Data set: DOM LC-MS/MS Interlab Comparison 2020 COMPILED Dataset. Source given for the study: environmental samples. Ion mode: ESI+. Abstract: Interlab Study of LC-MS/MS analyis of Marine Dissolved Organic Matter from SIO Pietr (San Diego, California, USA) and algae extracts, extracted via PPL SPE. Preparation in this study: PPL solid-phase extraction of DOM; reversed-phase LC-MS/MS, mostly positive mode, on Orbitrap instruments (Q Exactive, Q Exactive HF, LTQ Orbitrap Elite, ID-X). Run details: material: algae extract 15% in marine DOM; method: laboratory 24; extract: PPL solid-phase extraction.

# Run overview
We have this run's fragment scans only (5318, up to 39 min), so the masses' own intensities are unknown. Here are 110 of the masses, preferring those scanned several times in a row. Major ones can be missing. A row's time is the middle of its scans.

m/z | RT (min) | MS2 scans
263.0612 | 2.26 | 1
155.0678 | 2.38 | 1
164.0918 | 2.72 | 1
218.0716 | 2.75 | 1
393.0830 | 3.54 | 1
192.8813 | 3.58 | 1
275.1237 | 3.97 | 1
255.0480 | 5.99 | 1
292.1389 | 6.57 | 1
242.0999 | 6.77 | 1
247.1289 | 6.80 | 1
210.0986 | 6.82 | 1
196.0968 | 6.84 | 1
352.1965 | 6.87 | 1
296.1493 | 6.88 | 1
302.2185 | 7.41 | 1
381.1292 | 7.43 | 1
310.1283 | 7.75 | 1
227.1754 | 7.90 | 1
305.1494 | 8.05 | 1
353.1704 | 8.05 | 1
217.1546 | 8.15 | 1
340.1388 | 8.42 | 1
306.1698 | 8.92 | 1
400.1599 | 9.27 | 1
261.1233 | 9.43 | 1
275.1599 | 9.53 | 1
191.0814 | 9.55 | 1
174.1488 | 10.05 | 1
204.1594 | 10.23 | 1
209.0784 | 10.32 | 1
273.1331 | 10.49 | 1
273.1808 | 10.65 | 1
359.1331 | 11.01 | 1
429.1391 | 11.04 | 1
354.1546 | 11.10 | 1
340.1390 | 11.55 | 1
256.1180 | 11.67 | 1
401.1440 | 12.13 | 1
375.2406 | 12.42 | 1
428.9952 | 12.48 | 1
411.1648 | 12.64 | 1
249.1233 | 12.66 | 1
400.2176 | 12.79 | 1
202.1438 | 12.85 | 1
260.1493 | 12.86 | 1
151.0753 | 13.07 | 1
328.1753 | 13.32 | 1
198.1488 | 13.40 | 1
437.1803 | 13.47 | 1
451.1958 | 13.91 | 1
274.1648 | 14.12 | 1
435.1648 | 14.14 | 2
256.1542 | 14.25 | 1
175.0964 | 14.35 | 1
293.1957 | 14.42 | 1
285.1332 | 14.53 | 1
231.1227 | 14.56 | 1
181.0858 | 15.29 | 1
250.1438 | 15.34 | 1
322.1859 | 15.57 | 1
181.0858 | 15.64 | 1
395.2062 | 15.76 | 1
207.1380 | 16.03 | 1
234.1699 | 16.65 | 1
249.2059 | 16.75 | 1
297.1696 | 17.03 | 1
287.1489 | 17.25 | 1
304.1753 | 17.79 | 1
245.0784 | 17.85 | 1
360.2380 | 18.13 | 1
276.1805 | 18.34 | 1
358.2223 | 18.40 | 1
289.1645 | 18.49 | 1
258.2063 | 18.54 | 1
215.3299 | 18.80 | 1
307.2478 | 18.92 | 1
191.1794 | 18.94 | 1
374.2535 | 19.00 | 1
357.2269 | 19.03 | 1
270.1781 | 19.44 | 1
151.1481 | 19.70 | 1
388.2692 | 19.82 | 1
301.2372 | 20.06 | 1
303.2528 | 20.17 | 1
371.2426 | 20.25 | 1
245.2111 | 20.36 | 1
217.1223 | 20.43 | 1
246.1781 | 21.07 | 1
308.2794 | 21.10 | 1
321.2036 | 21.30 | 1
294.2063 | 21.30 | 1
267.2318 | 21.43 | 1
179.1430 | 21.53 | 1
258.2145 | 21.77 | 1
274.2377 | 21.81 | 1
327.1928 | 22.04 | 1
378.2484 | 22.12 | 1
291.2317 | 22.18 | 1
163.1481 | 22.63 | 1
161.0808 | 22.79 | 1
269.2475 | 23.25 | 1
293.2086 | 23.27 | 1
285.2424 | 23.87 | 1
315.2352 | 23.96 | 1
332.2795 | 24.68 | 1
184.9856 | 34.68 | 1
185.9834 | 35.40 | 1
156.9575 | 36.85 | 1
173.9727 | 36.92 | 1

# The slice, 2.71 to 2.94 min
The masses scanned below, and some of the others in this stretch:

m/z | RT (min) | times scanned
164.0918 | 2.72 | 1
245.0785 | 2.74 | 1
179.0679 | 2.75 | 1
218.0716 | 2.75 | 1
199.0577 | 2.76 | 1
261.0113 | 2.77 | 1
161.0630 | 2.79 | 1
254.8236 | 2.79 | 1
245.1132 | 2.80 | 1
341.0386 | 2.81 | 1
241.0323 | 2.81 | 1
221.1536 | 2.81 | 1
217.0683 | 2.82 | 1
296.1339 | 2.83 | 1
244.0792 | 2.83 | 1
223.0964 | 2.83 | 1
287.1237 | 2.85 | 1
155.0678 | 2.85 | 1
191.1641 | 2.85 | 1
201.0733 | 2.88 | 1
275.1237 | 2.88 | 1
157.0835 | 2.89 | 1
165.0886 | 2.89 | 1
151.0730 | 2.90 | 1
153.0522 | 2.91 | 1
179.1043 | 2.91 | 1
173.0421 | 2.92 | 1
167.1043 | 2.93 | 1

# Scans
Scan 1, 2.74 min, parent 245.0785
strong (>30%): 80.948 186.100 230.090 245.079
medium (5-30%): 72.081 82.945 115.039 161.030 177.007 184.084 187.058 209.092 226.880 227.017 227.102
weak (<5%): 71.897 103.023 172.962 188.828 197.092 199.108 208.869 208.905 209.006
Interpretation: Composition C12H14NaO4+; not identified further. Another ion of the same compound would help confirm this.

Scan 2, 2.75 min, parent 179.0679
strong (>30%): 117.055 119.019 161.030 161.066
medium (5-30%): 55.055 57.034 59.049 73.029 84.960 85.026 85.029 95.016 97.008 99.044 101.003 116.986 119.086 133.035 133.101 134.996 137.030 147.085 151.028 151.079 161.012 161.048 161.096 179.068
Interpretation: Small ions: 117.055 C5H9O3+, 99.044 C5H7O2+, 85.029 C4H5O2+, 73.029 C3H5O2+, 59.049 C3H7O+, 57.034 C3H5O+, 55.055 C4H7+.

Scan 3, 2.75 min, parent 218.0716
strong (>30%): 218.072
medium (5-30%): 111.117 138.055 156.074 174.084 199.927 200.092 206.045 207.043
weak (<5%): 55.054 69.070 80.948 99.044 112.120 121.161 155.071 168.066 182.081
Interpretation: Small ions: 155.071 C8H11O3+.

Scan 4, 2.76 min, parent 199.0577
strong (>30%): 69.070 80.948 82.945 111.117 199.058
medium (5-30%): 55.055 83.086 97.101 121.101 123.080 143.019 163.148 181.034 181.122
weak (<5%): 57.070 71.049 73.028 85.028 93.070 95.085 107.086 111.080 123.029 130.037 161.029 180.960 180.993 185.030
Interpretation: Best ion formula, uncertain: C7H12NaO5+. Much of the strong signal is not assigned to this ion.

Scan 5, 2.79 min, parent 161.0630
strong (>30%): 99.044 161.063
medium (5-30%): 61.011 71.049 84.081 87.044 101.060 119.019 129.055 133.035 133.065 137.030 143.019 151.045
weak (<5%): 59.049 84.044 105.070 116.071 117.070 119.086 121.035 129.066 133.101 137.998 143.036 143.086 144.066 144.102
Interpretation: Small ions: 101.060 C5H9O2+, 99.044 C5H7O2+, 87.044 C4H7O2+, 84.081 C5H10N+, 84.044 C4H6NO+, 71.049 C4H7O+.

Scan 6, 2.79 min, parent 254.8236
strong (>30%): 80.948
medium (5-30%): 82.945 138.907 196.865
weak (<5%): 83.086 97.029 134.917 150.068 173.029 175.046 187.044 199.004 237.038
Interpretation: Likely inorganic or metal-containing ion.

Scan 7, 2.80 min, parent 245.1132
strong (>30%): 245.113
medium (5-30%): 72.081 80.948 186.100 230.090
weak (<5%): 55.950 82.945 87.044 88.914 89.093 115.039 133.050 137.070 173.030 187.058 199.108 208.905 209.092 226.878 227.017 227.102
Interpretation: Composition C10H17N2O5+; not identified further. Likely class: Carboxylic acids and derivatives.
Peak formulas, by exact mass:
m/z 245.113 precursor
m/z 230.090 C9H14N2O5+•
m/z 227.102 C10H15N2O4+ loss of H2O
m/z 209.092 C10H13N2O3+ loss of 2 H2O
m/z 199.108 C9H15N2O3+ loss of CH2O2
m/z 137.070 C7H9N2O+
m/z 133.050 C5H9O4+
m/z 115.039 C5H7O3+
m/z 87.044 C4H7O2+
m/z 72.081 C4H10N+

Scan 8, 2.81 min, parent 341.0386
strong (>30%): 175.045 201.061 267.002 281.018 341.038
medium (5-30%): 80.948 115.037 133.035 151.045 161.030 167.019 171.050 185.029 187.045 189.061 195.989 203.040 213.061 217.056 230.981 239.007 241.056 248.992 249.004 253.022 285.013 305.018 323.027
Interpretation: Losses from the precursor: 2 H2O to 305.018, C2H4O2 to 281.018.

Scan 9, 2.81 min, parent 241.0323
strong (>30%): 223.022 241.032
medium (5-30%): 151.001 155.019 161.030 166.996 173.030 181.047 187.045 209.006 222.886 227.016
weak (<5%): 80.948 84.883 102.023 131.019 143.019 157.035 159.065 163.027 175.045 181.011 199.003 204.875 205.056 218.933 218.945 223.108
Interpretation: Losses from the precursor: H2O to 223.022, CH4O to 209.006, C2H4O2 to 181.011.

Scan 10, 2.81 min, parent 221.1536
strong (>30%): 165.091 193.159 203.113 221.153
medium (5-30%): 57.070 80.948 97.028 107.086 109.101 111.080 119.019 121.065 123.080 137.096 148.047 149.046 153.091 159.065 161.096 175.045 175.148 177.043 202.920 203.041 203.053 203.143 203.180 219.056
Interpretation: Ion C14H21O2+, likely [M+H]+ of C14H20O2; structure open. A better scan would help confirm this.
Peak formulas, by exact mass:
m/z 221.153 precursor
m/z 203.143 C14H19O+ loss of H2O
m/z 193.159 C13H21O+ loss of CO
m/z 175.148 C13H19+ loss of CH2O2
m/z 165.091 C10H13O2+ loss of C4H8
m/z 161.096 C11H13O+ loss of C3H8O
m/z 153.091 C9H13O2+ loss of C5H8
m/z 137.096 C9H13O+ loss of C5H8O
m/z 123.080 C8H11O+ loss of C6H10O
m/z 121.065 C8H9O+
m/z 111.080 C7H11O+
m/z 109.101 C8H13+
m/z 107.086 C8H11+
m/z 97.028 C5H5O2+
m/z 57.070 C4H9+

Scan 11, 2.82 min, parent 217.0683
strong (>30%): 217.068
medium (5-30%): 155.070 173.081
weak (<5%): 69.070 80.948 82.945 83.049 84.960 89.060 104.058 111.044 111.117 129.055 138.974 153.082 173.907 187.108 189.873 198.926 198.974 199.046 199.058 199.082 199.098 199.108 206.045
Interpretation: Best ion formula, uncertain: C7H14NaO6+. Another ion of the same compound would help confirm this.

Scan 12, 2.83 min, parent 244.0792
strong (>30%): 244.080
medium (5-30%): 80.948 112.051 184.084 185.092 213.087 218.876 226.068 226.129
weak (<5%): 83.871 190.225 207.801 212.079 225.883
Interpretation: Best ion formula, uncertain: C8H15NNaO6+. Another ion of the same compound would help confirm this.

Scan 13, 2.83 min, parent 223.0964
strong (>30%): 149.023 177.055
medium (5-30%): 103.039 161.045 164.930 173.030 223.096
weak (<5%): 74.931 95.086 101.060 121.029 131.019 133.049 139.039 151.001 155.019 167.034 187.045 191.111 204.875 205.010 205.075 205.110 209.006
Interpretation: [M+H]+ of C12H14O4; best candidate, uncertain: Diethyl phthalate, CCOC(=O)c1ccccc1C(=O)OCC.
Peak formulas, by exact mass:
m/z 223.096 precursor
m/z 177.055 C10H9O3+ loss of C2H6O
m/z 149.023 C8H5O3+ loss of C4H10O
m/z 103.039 C4H7O3+
Possible structures for C12H14O4 [M+H]+ (probability):
Diethyl phthalate, CCOC(=O)c1ccccc1C(=O)OCC, p=0.58
something else, p=0.42

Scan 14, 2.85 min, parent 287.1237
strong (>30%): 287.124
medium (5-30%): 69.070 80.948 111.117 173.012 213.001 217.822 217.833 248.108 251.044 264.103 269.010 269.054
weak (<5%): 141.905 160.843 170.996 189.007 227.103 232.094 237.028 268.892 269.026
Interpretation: Losses from the precursor: C2H4O2 to 227.103. Small ions: 111.117 C8H15+, 69.070 C5H9+.

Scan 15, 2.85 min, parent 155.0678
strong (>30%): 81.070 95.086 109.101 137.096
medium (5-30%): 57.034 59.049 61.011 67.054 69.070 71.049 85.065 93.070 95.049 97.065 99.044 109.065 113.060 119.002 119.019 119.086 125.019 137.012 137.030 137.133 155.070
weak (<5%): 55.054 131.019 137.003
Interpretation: Best ion formula, uncertain: C6H12NaO3+. Much of the strong signal is not assigned to this ion.

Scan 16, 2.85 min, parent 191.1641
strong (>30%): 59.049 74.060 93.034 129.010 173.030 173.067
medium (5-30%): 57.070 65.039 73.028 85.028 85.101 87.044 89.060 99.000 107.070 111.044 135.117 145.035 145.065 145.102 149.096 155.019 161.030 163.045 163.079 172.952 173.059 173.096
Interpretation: Ion C10H23O3+, likely [M+H]+ of C10H22O3; structure open.

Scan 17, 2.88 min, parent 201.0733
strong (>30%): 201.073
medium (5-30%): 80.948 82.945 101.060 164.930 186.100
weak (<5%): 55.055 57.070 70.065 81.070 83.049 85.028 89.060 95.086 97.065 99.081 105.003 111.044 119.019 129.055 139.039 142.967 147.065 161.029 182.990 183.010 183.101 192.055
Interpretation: Best ion formula, uncertain: C7H14NaO5+.

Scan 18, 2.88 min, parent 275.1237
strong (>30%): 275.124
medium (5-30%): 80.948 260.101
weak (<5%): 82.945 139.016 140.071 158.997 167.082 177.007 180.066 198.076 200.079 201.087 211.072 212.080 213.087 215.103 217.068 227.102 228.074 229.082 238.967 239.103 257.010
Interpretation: Ion C11H19N2O6+, likely [M+H]+ of C11H18N2O6; structure open. Likely class: Carboxylic acids and derivatives.
Peak formulas, by exact mass:
m/z 275.124 precursor
m/z 260.101 C10H16N2O6+•
m/z 239.103 C11H15N2O4+ loss of 2 H2O
m/z 229.082 C9H13N2O5+ loss of C2H6O
m/z 227.102 C10H15N2O4+ loss of CH4O2
m/z 215.103 C9H15N2O4+ loss of C2H4O2
m/z 213.087 C9H13N2O4+ loss of C2H6O2
m/z 211.072 C9H11N2O4+
m/z 201.087 C8H13N2O4+ loss of C3H6O2
m/z 200.079 C8H12N2O4+•
m/z 198.076 C9H12NO4+ loss of C2H7NO2
m/z 180.066 C9H10NO3+
m/z 167.082 C8H11N2O2+
m/z 140.071 C7H10NO2+

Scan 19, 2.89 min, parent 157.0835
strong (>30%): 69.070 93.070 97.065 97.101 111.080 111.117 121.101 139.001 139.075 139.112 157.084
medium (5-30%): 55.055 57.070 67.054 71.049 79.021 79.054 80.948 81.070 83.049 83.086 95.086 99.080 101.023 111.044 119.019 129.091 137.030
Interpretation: Ion C6H14NaO3+, likely [M+Na]+ of C6H14O3; structure open.

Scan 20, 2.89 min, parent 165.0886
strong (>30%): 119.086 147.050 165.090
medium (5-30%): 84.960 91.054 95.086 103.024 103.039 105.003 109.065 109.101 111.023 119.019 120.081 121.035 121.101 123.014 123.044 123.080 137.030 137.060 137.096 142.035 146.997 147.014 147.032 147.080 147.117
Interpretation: Best ion formula, uncertain: C10H13O2+.

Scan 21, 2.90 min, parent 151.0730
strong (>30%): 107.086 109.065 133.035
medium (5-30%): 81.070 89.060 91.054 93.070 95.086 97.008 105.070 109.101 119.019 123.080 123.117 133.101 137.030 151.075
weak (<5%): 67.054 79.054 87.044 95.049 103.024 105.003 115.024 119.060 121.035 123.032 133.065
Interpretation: Composition C9H11O2+; not identified further.

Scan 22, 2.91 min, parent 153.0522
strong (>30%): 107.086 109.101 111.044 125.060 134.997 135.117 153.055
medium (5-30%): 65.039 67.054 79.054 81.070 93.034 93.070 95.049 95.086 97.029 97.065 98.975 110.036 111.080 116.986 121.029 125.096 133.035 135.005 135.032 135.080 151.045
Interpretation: Small ions: 111.044 C6H7O2+, 97.065 C6H9O+, 97.029 C5H5O2+, 81.070 C6H9+, 67.054 C5H7+.

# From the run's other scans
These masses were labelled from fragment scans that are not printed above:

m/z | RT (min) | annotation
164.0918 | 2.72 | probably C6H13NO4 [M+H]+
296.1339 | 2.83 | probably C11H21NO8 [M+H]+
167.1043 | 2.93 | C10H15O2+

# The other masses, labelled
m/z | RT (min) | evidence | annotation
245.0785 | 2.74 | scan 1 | probably C12H14NaO4+
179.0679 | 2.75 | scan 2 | no label
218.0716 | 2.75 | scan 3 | no label
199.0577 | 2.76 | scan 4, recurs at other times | tentatively C7H12NaO5+ (the spectrum may be mixed) (perhaps background, or a peak's tail)
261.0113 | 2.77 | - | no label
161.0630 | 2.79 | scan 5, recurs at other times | no label (perhaps background, or a peak's tail)
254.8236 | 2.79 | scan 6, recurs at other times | probably an inorganic or metal-containing ion (perhaps background, or a peak's tail)
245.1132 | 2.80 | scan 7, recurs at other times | C10H17N2O5+ (perhaps background, or a peak's tail)
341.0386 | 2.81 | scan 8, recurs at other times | no label (perhaps background, or a peak's tail)
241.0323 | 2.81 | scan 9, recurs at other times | no label (perhaps background, or a peak's tail)
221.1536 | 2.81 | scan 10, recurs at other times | probably C14H20O2 [M+H]+ (perhaps background, or a peak's tail)
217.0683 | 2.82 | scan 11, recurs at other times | tentatively C7H14NaO6+ (perhaps background, or a peak's tail)
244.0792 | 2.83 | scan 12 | tentatively C8H15NNaO6+
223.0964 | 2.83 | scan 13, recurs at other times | tentatively Diethyl phthalate, C12H14O4 [M+H]+, usually a lab contaminant (perhaps background, or a peak's tail)
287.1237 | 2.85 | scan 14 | no label
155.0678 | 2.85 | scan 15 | tentatively C6H12NaO3+ (the spectrum may be mixed)
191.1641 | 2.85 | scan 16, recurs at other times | probably C10H22O3 [M+H]+ (perhaps background, or a peak's tail)
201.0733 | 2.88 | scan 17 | tentatively C7H14NaO5+
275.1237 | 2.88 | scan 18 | probably C11H18N2O6 [M+H]+
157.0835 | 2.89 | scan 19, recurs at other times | probably C6H14O3 [M+Na]+ (perhaps background, or a peak's tail)
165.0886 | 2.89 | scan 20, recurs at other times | tentatively C10H13O2+ (perhaps background, or a peak's tail)
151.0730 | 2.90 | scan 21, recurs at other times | probably C9H11O2+ (perhaps background, or a peak's tail)
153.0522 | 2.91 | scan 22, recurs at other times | no label (perhaps background, or a peak's tail)
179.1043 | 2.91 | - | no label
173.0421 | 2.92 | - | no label